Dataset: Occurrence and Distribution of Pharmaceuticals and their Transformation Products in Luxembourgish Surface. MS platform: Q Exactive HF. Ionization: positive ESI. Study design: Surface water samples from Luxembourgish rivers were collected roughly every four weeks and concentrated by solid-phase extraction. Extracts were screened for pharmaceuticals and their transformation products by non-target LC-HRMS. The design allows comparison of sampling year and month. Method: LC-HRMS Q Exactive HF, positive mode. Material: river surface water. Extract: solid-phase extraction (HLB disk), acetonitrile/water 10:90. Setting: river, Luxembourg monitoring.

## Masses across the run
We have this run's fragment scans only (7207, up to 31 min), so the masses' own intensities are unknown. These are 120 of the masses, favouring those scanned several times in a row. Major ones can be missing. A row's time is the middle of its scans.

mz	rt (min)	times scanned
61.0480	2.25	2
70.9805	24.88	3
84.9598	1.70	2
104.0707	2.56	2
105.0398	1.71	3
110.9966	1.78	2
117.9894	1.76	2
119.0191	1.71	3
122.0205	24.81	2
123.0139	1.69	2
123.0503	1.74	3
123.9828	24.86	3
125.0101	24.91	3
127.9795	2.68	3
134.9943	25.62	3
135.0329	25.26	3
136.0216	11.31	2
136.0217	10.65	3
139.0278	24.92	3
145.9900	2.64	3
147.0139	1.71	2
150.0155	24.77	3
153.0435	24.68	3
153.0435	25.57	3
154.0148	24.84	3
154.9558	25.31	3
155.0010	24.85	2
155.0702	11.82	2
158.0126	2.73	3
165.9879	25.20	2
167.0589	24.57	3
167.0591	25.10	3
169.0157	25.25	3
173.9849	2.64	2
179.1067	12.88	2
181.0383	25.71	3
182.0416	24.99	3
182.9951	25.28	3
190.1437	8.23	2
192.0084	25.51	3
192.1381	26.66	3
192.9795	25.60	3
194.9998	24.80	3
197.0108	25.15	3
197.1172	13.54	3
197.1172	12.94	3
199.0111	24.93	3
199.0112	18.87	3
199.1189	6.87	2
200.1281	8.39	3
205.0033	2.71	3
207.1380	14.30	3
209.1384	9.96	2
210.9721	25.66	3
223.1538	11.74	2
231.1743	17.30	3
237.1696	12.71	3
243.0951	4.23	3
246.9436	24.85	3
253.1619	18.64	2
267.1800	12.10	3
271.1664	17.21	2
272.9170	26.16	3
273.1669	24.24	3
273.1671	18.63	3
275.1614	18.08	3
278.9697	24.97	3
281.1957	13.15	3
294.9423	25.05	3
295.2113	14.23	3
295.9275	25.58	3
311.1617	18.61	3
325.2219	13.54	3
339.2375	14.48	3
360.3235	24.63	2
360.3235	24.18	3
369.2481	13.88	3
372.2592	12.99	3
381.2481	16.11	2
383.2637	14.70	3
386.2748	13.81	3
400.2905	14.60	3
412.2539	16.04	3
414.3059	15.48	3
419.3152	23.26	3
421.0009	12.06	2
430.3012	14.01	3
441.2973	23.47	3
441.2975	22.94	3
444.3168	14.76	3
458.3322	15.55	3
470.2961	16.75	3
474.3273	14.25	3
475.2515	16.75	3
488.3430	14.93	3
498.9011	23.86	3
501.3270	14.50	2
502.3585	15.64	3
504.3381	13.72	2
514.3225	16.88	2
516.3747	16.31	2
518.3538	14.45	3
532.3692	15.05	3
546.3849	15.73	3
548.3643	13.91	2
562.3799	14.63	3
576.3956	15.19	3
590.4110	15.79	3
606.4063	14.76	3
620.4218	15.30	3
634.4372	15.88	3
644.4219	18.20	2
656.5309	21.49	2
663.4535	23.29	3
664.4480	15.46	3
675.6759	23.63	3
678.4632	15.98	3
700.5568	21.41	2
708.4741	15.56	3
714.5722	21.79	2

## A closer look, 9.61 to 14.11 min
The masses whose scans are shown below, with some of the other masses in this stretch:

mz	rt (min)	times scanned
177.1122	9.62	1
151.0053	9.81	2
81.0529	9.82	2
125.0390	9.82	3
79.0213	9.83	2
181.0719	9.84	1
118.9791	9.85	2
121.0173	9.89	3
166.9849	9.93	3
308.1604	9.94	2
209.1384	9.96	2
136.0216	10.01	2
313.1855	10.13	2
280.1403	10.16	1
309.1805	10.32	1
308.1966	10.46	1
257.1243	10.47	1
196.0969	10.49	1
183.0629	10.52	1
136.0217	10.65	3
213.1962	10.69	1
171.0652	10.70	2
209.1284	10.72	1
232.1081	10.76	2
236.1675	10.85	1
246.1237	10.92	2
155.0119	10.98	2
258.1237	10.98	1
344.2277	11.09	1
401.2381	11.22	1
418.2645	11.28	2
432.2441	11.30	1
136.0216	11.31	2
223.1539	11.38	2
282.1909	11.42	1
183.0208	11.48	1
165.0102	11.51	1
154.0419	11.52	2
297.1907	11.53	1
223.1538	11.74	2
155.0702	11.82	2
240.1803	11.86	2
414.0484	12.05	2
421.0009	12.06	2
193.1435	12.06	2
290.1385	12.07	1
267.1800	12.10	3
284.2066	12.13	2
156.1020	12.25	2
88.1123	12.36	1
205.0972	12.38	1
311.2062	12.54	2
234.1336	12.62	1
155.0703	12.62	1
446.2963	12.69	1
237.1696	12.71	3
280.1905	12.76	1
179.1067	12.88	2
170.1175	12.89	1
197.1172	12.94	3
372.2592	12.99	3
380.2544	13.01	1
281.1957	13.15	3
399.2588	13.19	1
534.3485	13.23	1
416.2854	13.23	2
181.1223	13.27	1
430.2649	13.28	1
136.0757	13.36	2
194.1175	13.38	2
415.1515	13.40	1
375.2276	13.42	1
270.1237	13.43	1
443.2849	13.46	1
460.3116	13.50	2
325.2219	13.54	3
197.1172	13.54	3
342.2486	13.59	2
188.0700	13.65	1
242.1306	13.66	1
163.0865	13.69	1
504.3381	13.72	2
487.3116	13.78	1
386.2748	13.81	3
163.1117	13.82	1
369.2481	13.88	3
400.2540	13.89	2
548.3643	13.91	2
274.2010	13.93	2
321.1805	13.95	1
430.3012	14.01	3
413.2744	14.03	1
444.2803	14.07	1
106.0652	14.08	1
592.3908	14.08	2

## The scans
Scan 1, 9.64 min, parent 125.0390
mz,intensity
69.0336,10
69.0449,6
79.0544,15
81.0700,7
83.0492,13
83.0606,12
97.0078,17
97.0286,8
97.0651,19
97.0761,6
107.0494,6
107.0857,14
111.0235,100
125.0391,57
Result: Neutral losses: C2H4 to 97.0078. Formula: undetermined. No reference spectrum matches.

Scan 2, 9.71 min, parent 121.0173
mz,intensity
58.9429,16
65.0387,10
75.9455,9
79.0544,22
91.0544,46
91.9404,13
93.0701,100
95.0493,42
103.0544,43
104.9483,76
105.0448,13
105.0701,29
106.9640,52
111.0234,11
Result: Formula: undetermined. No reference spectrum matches.

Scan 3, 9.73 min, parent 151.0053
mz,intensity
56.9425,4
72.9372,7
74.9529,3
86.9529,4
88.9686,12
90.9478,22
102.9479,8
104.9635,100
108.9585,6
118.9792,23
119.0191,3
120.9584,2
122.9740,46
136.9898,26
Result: Likely inorganic or metal-containing ion. (p = 0.80)

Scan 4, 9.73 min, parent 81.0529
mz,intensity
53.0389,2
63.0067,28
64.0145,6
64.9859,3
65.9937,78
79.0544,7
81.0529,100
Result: Ion formula probably C5H6N+. The selected precursor is its M+1 isotope peak.

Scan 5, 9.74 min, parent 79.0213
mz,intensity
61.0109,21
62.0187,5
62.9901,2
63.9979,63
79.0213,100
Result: [M+H]+ of C2H6OS: Dimethyl sulfoxide, C[S+](C)[O-]. (p = 0.90).
Possible structures for C2H6OS [M+H]+ (probability):
- Dimethyl sulfoxide, C[S+](C)[O-] (0.90)
- not listed (0.10)
Fragment ions:
- m/z 61.0109 C2H5S+ (H2O lost)
- m/z 79.0213 C2H7OS+ (precursor)

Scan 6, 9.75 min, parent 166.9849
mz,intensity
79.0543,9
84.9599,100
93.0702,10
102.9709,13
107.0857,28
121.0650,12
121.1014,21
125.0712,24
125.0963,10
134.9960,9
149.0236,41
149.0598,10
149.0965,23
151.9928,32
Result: Formula: undetermined. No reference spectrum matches.

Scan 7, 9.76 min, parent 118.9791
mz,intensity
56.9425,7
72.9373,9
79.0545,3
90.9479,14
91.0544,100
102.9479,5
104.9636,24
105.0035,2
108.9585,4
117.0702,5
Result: Neutral losses: C2H4 to 90.9479. Formula: undetermined. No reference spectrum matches.

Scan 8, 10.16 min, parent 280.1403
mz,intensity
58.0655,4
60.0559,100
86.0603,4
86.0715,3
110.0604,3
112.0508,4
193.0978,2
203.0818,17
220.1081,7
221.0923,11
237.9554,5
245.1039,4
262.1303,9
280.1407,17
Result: Ion formula probably C12H18N5O3+. (p = 0.62).
Fragment ions:
- m/z 112.0508 C4H6N3O+ (C8H12N2O2 lost)
- m/z 203.0818 C11H11N2O2+ (CH7N3O lost)
- m/z 220.1081 C11H14N3O2+ (CH4N2O lost)
- m/z 221.0923 C11H13N2O3+ (CH5N3 lost)
- m/z 245.1039 C12H13N4O2+ (H2O + NH3 lost)
- m/z 262.1303 C12H16N5O2+ (H2O lost)
- m/z 280.1407 C12H18N5O3+ (precursor)

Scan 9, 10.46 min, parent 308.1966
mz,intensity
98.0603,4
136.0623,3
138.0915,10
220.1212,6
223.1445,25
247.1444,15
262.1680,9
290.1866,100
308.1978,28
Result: The ion is C16H26N3O3+. (p = 0.99).
Fragment ions:
- m/z 138.0915 C8H12NO+ (C8H14N2O2 lost)
- m/z 223.1445 C12H19N2O2+ (C4H7NO lost)
- m/z 247.1444 C14H19N2O2+ (C2H7NO lost)
- m/z 290.1866 C16H24N3O2+ (H2O lost)
- m/z 308.1978 C16H26N3O3+ (precursor)

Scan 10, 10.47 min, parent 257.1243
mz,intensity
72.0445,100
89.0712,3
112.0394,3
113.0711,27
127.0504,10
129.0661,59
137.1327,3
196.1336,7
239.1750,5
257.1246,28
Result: The ion is C10H17N4O4+. (p = 0.99).
Fragment ions:
- m/z 72.0445 C3H6NO+ (C7H11N3O3 lost)
- m/z 113.0711 C5H9N2O+ (C5H8N2O3 lost)
- m/z 127.0504 C5H7N2O2+ (C5H10N2O2 lost)
- m/z 129.0661 C5H9N2O2+ (C5H8N2O2 lost)
- m/z 257.1246 C10H17N4O4+ (precursor)

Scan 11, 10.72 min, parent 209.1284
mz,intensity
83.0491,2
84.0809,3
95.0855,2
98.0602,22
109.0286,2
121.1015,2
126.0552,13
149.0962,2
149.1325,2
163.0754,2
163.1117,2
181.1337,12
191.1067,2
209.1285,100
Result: The ion is C11H17N2O2+. (p = 0.93).
Fragment ions:
- m/z 83.0491 C5H7O+ (C6H10N2O lost)
- m/z 84.0809 C5H10N+ (C6H7NO2 lost)
- m/z 95.0855 C7H11+ (C4H6N2O2 lost)
- m/z 98.0602 C5H8NO+ (C6H9NO lost)
- m/z 109.0286 C6H5O2+ (C5H12N2 lost)
- m/z 121.1015 C9H13+ (C2H4N2O2 lost)
- m/z 126.0552 C6H8NO2+ (C5H9N lost)
- m/z 149.0962 C10H13O+ (CH4N2O lost)
- m/z 163.0754 C10H11O2+ (CH6N2 lost)
- m/z 181.1337 C10H17N2O+ (CO lost)
- m/z 209.1285 C11H17N2O2+ (precursor)

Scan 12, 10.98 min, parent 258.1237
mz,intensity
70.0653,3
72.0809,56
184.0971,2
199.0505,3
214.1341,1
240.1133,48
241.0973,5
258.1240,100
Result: C14H16N3O2+; most likely C14H15N3O2 as [M+H]+. No structure assigned. (p = 0.93).
Fragment ions:
- m/z 70.0653 C4H8N+ (C10H8N2O2 lost)
- m/z 72.0809 C4H10N+ (C10H6N2O2 lost)
- m/z 199.0505 C11H7N2O2+ (C3H9N lost)
- m/z 240.1133 C14H14N3O+ (H2O lost)
- m/z 241.0973 C14H13N2O2+ (NH3 lost)
- m/z 258.1240 C14H16N3O2+ (precursor)

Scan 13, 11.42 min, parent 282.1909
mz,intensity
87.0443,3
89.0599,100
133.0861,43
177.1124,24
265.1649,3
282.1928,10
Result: The ion is C12H28NO6+. (p = 1.00). Class: Organooxygen compounds.
Fragment ions:
- m/z 89.0599 C4H9O2+ (C8H19NO4 lost)
- m/z 133.0861 C6H13O3+ (C6H15NO3 lost)
- m/z 177.1124 C8H17O4+ (C4H11NO2 lost)
- m/z 282.1928 C12H28NO6+ (precursor)

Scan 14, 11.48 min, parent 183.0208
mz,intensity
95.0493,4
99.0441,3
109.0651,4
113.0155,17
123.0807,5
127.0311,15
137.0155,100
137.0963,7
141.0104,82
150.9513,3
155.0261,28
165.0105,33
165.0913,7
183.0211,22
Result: C9H8ClO2+; most likely C9H7ClO2 as [M+H]+. No structure assigned. (p = 0.71).
Fragment ions:
- m/z 113.0155 C6H6Cl+ (C3H2O2 lost)
- m/z 127.0311 C7H8Cl+ (C2O2 lost)
- m/z 137.0155 C8H6Cl+ (CH2O2 lost)
- m/z 141.0104 C7H6ClO+ (C2H2O lost)
- m/z 155.0261 C8H8ClO+ (CO lost)
- m/z 165.0105 C9H6ClO+ (H2O lost)
- m/z 183.0211 C9H8ClO2+ (precursor)

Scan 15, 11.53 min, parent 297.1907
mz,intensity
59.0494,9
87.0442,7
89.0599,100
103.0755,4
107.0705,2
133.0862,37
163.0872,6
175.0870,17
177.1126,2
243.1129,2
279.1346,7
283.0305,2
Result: C13H29O7+; most likely C13H28O7 as [M+H]+. No structure assigned. (p = 0.96). Class: Organooxygen compounds.
Possible structures for C13H28O7 [M+H]+ (probability):
- hexaethylene glycol monomethyl ether, COCCOCCOCCOCCOCCOCCO (0.19)
- CC(CO)OCCOCCOCCOCCOCCO (in silico) (0.11)
- OCCCOCCOCCOCCOCCOCCO (0.10)
- CC(O)COCCOCCOCCOCCOCCO (0.09)
- not listed (0.51)
Fragment ions:
- m/z 59.0494 C3H7O+
- m/z 87.0442 C4H7O2+
- m/z 89.0599 C4H9O2+
- m/z 103.0755 C5H11O2+ (C8H18O5 lost)
- m/z 133.0862 C6H13O3+ (C7H16O4 lost)

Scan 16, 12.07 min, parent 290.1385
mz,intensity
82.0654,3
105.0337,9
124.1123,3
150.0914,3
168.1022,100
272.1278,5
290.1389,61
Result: Putatively Benzoylecgonine (C16H19NO4, [M+H]+): O(C(=O)c1ccccc1)C1CC2CCC(C1C(=O)O)N2C. Belongs to Benzenoids / Benzene and substituted derivatives.
Fragment ions:
- m/z 82.0654 C5H8N+
- m/z 105.0337 C7H5O+ benzoyl
- m/z 124.1123 C8H14N+ (C8H6O4 lost)
- m/z 150.0914 C9H12NO+ (C7H8O3 lost)
- m/z 168.1022 C9H14NO2+ (*C1CC2CCC(C1C(=O)O)N2C)
- m/z 272.1278 C16H18NO3+ (H2O lost)
- m/z 290.1389 C16H20NO4+ (precursor)

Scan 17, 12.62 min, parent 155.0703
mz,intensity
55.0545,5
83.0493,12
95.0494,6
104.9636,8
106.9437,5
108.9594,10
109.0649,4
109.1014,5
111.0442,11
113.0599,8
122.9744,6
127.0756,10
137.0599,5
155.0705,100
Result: The ion is C8H11O3+. Possibly formed in the source. (p = 0.99).
Fragment ions:
- m/z 55.0545 C4H7+ (C4H4O3 lost)
- m/z 83.0493 C5H7O+ (C3H4O2 lost)
- m/z 95.0494 C6H7O+ (C2H4O2 lost)
- m/z 109.0649 C7H9O+ (CH2O2 lost)
- m/z 111.0442 C6H7O2+ (C2H4O lost)
- m/z 113.0599 C6H9O2+ (C2H2O lost)
- m/z 127.0756 C7H11O2+ (CO lost)
- m/z 137.0599 C8H9O2+ (H2O lost)
- m/z 155.0705 C8H11O3+ (precursor)

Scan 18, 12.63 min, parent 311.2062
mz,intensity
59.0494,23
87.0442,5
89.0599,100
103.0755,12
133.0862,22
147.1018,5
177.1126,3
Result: C14H31O7+; most likely C14H30O7 as [M+H]+. No structure assigned. (p = 0.99). Class: Organooxygen compounds.
Possible structures for C14H30O7 [M+H]+ (probability):
- CC(O)COC(C)COCCOCCOCCOCCO (in silico) (0.08)
- CC(CO)OCC(C)OCCOCCOCCOCCO (in silico) (0.07)
- CC(O)COCCOCCOCCOCCOCC(C)O (in silico) (0.03)
- not listed (0.82)
Fragment ions:
- m/z 59.0494 C3H7O+
- m/z 87.0442 C4H7O2+
- m/z 89.0599 C4H9O2+
- m/z 103.0755 C5H11O2+
- m/z 133.0862 C6H13O3+ (C8H18O4 lost)
- m/z 147.1018 C7H15O3+ (C7H16O4 lost)

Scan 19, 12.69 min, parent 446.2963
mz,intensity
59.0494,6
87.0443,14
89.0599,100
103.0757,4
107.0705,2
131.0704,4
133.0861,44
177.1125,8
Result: C19H44NO10+; most likely C19H40O10 as [M+NH4]+. No structure assigned. (p = 0.98). Class: Organooxygen compounds.
Fragment ions:
- m/z 59.0494 C3H7O+
- m/z 87.0443 C4H7O2+
- m/z 89.0599 C4H9O2+
- m/z 133.0861 C6H13O3+
- m/z 177.1125 C8H17O4+

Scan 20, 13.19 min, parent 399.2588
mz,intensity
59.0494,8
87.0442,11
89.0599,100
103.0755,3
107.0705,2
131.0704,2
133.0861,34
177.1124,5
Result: C18H39O9+; most likely C18H38O9 as [M+H]+. No structure assigned. (p = 0.99). Class: Organooxygen compounds.
Fragment ions:
- m/z 59.0494 C3H7O+
- m/z 87.0442 C4H7O2+
- m/z 89.0599 C4H9O2+
- m/z 133.0861 C6H13O3+
- m/z 177.1124 C8H17O4+

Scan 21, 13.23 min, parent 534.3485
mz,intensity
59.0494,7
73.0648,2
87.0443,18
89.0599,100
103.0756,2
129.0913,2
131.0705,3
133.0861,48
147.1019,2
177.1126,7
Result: C23H52NO12+; most likely C23H48O12 as [M+NH4]+. No structure assigned. (p = 0.99). Class: Organooxygen compounds.
Fragment ions:
- m/z 59.0494 C3H7O+
- m/z 87.0443 C4H7O2+
- m/z 89.0599 C4H9O2+
- m/z 133.0861 C6H13O3+
- m/z 177.1126 C8H17O4+

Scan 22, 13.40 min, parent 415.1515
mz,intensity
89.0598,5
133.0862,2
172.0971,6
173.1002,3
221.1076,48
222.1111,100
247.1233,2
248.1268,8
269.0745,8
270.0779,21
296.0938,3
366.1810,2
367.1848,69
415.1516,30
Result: The ion is C21H24N3O4S+. The selected precursor is its M+1 isotope peak.

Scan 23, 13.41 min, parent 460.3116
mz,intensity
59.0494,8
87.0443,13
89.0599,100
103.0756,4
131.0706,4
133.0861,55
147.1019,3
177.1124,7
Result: C20H46NO10+; most likely C20H42O10 as [M+NH4]+. No structure assigned. (p = 0.99). Class: Organooxygen compounds.
Possible structures for C20H42O10 [M+NH4]+ (probability):
- CC(O)COC(C)COCCOCCOCCOCCOCCOCCOCCO (in silico) (0.09)
- CC(CO)OCC(C)OCCOCCOCCOCCOCCOCCOCCO (in silico) (0.06)
- not listed (0.85)
Fragment ions:
- m/z 59.0494 C3H7O+
- m/z 87.0443 C4H7O2+
- m/z 89.0599 C4H9O2+
- m/z 103.0756 C5H11O2+
- m/z 131.0706 C6H11O3+
- m/z 133.0861 C6H13O3+
- m/z 177.1124 C8H17O4+

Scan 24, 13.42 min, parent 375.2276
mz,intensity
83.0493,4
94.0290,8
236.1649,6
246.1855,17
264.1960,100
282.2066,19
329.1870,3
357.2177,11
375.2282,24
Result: Ion C21H31N2O4+; neutral C21H30N2O4, RDBE 8; structure open.
Fragment ions:
- m/z 94.0290 C5H4NO+
- m/z 236.1649 C14H22NO2+ (C7H9NO2 lost)
- m/z 246.1855 C16H24NO+ (C5H7NO3 lost)
- m/z 264.1960 C16H26NO2+ (C5H5NO2 lost)
- m/z 282.2066 C16H28NO3+ (C5H3NO lost)
- m/z 357.2177 C21H29N2O3+ (H2O lost)
- m/z 375.2282 C21H31N2O4+ (precursor)

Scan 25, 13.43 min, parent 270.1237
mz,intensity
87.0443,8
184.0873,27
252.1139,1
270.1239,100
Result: C15H16N3O2+; most likely C15H15N3O2 as [M+H]+. No structure assigned. (p = 0.91).
Fragment ions:
- m/z 87.0443 C4H7O2+ (C11H9N3 lost)
- m/z 184.0873 C11H10N3+ (C4H6O2 lost)
- m/z 270.1239 C15H16N3O2+ (precursor)

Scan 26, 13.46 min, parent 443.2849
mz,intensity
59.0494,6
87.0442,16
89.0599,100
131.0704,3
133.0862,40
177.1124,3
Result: Appears at about the same time as scan 23, and together they fit one molecule, C20H42O10, as [M+NH4]+ there and [M+H]+ here. That would make the ion C20H43O10+.
Fragment ions:
- m/z 59.0494 C3H7O+
- m/z 87.0442 C4H7O2+
- m/z 89.0599 C4H9O2+
- m/z 133.0862 C6H13O3+

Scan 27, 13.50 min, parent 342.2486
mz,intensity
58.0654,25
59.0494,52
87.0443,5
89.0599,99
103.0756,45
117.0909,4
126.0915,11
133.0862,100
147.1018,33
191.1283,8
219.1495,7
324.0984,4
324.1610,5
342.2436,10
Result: The ion is C15H36NO7+. (p = 0.91). Class: Organooxygen compounds.
Fragment ions:
- m/z 59.0494 C3H7O+
- m/z 87.0443 C4H7O2+
- m/z 89.0599 C4H9O2+
- m/z 103.0756 C5H11O2+
- m/z 117.0909 C6H13O2+
- m/z 133.0862 C6H13O3+
- m/z 147.1018 C7H15O3+

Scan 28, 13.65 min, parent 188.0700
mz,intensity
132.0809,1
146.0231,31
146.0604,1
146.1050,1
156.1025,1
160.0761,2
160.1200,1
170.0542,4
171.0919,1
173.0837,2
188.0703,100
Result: Tentatively Deethylatrazine, CC(C)Nc1nc(N)nc(Cl)n1 (C6H10ClN5, [M+H]+). The call may need more than this one scan. (p = 0.58).
Possible structures for C6H10ClN5 [M+H]+ (probability):
- Deethylatrazine, CC(C)Nc1nc(N)nc(Cl)n1 (0.58)
- not listed (0.42)

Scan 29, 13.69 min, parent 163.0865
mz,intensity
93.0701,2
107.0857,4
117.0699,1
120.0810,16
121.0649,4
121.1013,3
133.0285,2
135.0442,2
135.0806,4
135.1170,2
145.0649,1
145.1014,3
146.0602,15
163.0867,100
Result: The ion is C9H11N2O+. (p = 0.99).
Fragment ions:
- m/z 93.0701 C7H9+ (C2H2N2O lost)
- m/z 107.0857 C8H11+ (CN2O lost)
- m/z 120.0810 C8H10N+ (HNCO lost)
- m/z 121.0649 C8H9O+ (CH2N2 lost)
- m/z 146.0602 C9H8NO+ (NH3 lost)
- m/z 163.0867 C9H11N2O+ (precursor)

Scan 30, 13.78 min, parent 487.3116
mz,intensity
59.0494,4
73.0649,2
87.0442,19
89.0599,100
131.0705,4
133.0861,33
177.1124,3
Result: The ion is C22H47O11+. (p = 0.96). Class: Organooxygen compounds.
Fragment ions:
- m/z 87.0442 C4H7O2+
- m/z 89.0599 C4H9O2+
- m/z 131.0705 C6H11O3+
- m/z 133.0861 C6H13O3+

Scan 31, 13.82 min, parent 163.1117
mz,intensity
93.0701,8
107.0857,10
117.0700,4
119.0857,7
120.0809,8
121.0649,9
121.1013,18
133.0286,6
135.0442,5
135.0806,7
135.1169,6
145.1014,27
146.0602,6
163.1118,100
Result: Neutral losses: H2O to 145.1014, C2H4 to 135.0806, C2H2O to 121.1013, C3H6 to 121.0649. Ranked ion formulas (unconfirmed): C11H15O+, score 0.94. If C11H15O+: fragments: 145.1014 C11H13+, 135.1169 C10H15+, 135.0806 C9H11O+, 121.1013 C9H13+, 121.0649 C8H9O+, 119.0857 C9H11+, 117.0700 C9H9+, 107.0857 C8H11+, 93.0701 C7H9+. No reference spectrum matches.

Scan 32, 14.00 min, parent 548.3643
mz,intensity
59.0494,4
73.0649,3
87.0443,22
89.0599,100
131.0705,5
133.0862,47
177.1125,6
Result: C24H54NO12+; most likely C24H50O12 as [M+NH4]+. No structure assigned. (p = 0.94). Class: Organooxygen compounds.
Possible structures for C24H50O12 [M+NH4]+ (probability):
- CCOCCOCCOCCOCCOCCOCCOCCOCCOCCOCCOCCO (in silico) (0.13)
- not listed (0.87)
Fragment ions:
- m/z 87.0443 C4H7O2+
- m/z 89.0599 C4H9O2+
- m/z 131.0705 C6H11O3+
- m/z 133.0862 C6H13O3+
- m/z 177.1125 C8H17O4+

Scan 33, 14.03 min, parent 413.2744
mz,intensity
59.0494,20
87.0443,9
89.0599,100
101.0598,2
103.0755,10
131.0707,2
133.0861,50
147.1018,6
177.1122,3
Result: C19H41O9+; most likely C19H40O9 as [M+H]+. No structure assigned. (p = 0.92). Class: Organooxygen compounds.
Fragment ions:
- m/z 59.0494 C3H7O+
- m/z 87.0443 C4H7O2+
- m/z 89.0599 C4H9O2+
- m/z 103.0755 C5H11O2+
- m/z 133.0861 C6H13O3+
- m/z 147.1018 C7H15O3+

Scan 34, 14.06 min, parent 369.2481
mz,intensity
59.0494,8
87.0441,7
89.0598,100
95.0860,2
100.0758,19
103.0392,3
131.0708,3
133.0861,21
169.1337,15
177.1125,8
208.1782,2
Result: C17H37O8+; most likely C17H36O8 as [M+H]+. No structure assigned. (p = 0.90). Class: Organooxygen compounds. A better scan would help confirm this.
Fragment ions:
- m/z 59.0494 C3H7O+
- m/z 87.0441 C4H7O2+
- m/z 89.0598 C4H9O2+
- m/z 133.0861 C6H13O3+
- m/z 177.1125 C8H17O4+ (C9H20O4 lost)

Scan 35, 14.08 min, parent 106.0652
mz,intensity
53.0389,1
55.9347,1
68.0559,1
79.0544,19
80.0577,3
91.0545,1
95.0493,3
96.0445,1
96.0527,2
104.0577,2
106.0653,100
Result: The ion is C7H8N+. (p = 0.99).
Fragment ions:
- m/z 53.0389 C4H5+ (C3H3N lost)
- m/z 79.0544 C6H7+ (HCN lost)
- m/z 106.0653 C7H8N+ (precursor)

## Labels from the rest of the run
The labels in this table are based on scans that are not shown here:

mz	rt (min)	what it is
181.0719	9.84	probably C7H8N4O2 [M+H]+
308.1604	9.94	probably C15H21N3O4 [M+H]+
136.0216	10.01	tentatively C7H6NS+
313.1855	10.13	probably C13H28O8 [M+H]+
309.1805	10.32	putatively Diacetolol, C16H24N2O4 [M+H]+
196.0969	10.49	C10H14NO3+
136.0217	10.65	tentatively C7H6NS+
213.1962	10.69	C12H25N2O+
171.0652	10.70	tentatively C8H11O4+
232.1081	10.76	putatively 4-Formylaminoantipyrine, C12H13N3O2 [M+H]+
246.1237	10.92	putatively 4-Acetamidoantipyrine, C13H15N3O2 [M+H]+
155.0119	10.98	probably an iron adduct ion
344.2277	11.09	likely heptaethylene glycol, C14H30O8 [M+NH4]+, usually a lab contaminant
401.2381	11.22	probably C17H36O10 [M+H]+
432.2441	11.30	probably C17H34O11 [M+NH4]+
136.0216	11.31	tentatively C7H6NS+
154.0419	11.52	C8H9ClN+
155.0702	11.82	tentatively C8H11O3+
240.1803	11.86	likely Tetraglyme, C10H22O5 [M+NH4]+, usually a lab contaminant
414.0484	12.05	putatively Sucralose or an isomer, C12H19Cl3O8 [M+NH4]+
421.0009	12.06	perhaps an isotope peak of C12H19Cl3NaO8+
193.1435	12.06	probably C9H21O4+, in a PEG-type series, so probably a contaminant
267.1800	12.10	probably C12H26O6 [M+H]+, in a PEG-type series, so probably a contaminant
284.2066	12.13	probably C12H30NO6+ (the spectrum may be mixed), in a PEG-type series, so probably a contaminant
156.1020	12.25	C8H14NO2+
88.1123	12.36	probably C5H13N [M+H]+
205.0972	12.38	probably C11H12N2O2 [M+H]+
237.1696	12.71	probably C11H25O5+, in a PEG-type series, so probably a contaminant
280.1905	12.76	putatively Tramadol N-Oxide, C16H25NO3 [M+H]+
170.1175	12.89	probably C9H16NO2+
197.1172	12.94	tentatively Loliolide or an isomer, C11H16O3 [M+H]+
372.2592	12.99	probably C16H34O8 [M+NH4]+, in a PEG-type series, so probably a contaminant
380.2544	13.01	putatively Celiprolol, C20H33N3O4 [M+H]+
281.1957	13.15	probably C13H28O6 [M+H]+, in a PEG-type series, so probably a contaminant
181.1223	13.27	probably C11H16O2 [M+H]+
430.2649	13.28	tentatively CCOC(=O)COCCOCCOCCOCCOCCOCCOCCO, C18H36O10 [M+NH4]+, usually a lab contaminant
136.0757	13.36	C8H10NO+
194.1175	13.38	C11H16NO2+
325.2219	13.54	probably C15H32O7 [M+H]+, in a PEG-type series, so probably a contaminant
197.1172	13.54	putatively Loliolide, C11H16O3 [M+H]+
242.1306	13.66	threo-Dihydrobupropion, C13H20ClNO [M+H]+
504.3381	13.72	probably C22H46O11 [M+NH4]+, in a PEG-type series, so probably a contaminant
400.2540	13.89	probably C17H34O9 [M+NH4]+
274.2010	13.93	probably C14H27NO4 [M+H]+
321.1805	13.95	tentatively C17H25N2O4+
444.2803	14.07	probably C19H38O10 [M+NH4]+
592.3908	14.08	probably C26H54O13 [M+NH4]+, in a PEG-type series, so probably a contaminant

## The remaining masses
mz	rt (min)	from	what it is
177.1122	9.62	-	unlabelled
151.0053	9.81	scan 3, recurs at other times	probably an inorganic or metal-containing ion (perhaps background, or a peak's tail)
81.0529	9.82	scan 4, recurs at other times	perhaps an isotope peak of C5H6N+ (perhaps background, or a peak's tail)
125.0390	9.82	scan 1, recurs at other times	unlabelled (perhaps background, or a peak's tail)
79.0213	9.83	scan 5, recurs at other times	Dimethyl sulfoxide, C2H6OS [M+H]+, usually a lab contaminant (perhaps background, or a peak's tail)
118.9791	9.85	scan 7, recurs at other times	unlabelled (perhaps background, or a peak's tail)
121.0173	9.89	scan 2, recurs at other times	unlabelled (perhaps background, or a peak's tail)
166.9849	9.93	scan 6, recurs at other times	unlabelled (perhaps background, or a peak's tail)
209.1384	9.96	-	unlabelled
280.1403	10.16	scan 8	tentatively C12H18N5O3+
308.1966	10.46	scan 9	C16H26N3O3+
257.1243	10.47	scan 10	C10H17N4O4+
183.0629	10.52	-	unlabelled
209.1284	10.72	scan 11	C11H17N2O2+
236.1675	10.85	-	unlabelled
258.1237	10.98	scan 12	probably C14H15N3O2 [M+H]+
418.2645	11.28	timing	probably [M+NH4]+ of the molecule that gives 401.2381 (C17H36O10)
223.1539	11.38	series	likely a PEG-type polymer or detergent, one of a series 44.026 Da apart in neutral mass
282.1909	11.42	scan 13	C12H28NO6+
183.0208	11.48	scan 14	probably C9H7ClO2 [M+H]+
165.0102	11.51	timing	probably [M+H-H2O]+ of the molecule that gives 183.0208 (C9H7ClO2)
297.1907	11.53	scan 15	probably C13H28O7 [M+H]+
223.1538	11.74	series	likely a PEG-type polymer or detergent, one of a series 44.026 Da apart in neutral mass
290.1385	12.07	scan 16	putatively Benzoylecgonine, C16H19NO4 [M+H]+
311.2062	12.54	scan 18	probably C14H30O7 [M+H]+, in a PEG-type series, so probably a contaminant
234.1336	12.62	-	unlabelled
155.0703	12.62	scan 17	C8H11O3+
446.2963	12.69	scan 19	probably C19H40O10 [M+NH4]+
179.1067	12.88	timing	probably [M+H-H2O]+ of the molecule that gives 197.1172 (tentatively Loliolide or an isomer)
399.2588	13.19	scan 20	probably C18H38O9 [M+H]+, in a PEG-type series, so probably a contaminant
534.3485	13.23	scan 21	probably C23H48O12 [M+NH4]+
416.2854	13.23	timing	probably [M+NH4]+ of the molecule that gives 399.2588 (C18H38O9), in a PEG-type series, so probably a contaminant
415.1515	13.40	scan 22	perhaps an isotope peak of C21H24N3O4S+
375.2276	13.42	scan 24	C21H31N2O4+
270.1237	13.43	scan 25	probably C15H15N3O2 [M+H]+
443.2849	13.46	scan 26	probably C20H42O10 [M+H]+, in a PEG-type series, so probably a contaminant
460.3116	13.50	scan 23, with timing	probably [M+NH4]+ of the molecule that gives 443.2849 (C20H42O10), in a PEG-type series, so probably a contaminant
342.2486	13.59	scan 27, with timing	probably [M+NH4]+ of the molecule that gives 325.2219 (C15H32O7), in a PEG-type series, so probably a contaminant
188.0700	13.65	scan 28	tentatively Deethylatrazine, C6H10ClN5 [M+H]+
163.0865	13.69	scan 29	C9H11N2O+
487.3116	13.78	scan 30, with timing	probably [M+H]+ of the molecule that gives 504.3381 (C22H46O11), in a PEG-type series, so probably a contaminant
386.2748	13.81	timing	probably [M+NH4]+ of the molecule that gives 369.2481 (C17H36O8), in a PEG-type series, so probably a contaminant
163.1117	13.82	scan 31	unlabelled
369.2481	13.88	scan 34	probably C17H36O8 [M+H]+, in a PEG-type series, so probably a contaminant
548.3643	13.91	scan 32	probably C24H50O12 [M+NH4]+, in a PEG-type series, so probably a contaminant
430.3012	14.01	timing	probably [M+NH4]+ of the molecule that gives 413.2744 (C19H40O9), in a PEG-type series, so probably a contaminant
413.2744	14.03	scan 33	probably C19H40O9 [M+H]+, in a PEG-type series, so probably a contaminant
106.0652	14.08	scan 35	C7H8N+

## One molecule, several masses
- At 11.22 min, 2 masses probably come from one molecule, C17H36O10: 401.2381 [M+H]+ and 418.2645 [M+NH4]+.
- At 11.48 min, 2 masses probably come from one molecule, C9H7ClO2: 183.0208 [M+H]+ and 165.0102 [M+H-H2O]+.
- At 12.94 min, 2 masses probably come from one molecule, tentatively Loliolide or an isomer (C11H16O3): 197.1172 [M+H]+ and 179.1067 [M+H-H2O]+.
- At 13.19 min, 2 masses probably come from one molecule, C18H38O9, in a PEG-type series, so probably a contaminant: 399.2588 [M+H]+ and 416.2854 [M+NH4]+.
- At 13.46 min, 2 masses probably come from one molecule, C20H42O10, in a PEG-type series, so probably a contaminant: 443.2849 [M+H]+ and 460.3116 [M+NH4]+.
- At 13.54 min, 2 masses probably come from one molecule, C15H32O7, in a PEG-type series, so probably a contaminant: 325.2219 [M+H]+ and 342.2486 [M+NH4]+.
- At 13.72 min, 2 masses probably come from one molecule, C22H46O11, in a PEG-type series, so probably a contaminant: 504.3381 [M+NH4]+ and 487.3116 [M+H]+.
- At 13.88 min, 2 masses probably come from one molecule, C17H36O8, in a PEG-type series, so probably a contaminant: 369.2481 [M+H]+ and 386.2748 [M+NH4]+.
- At 14.03 min, 2 masses probably come from one molecule, C19H40O9, in a PEG-type series, so probably a contaminant: 413.2744 [M+H]+ and 430.3012 [M+NH4]+.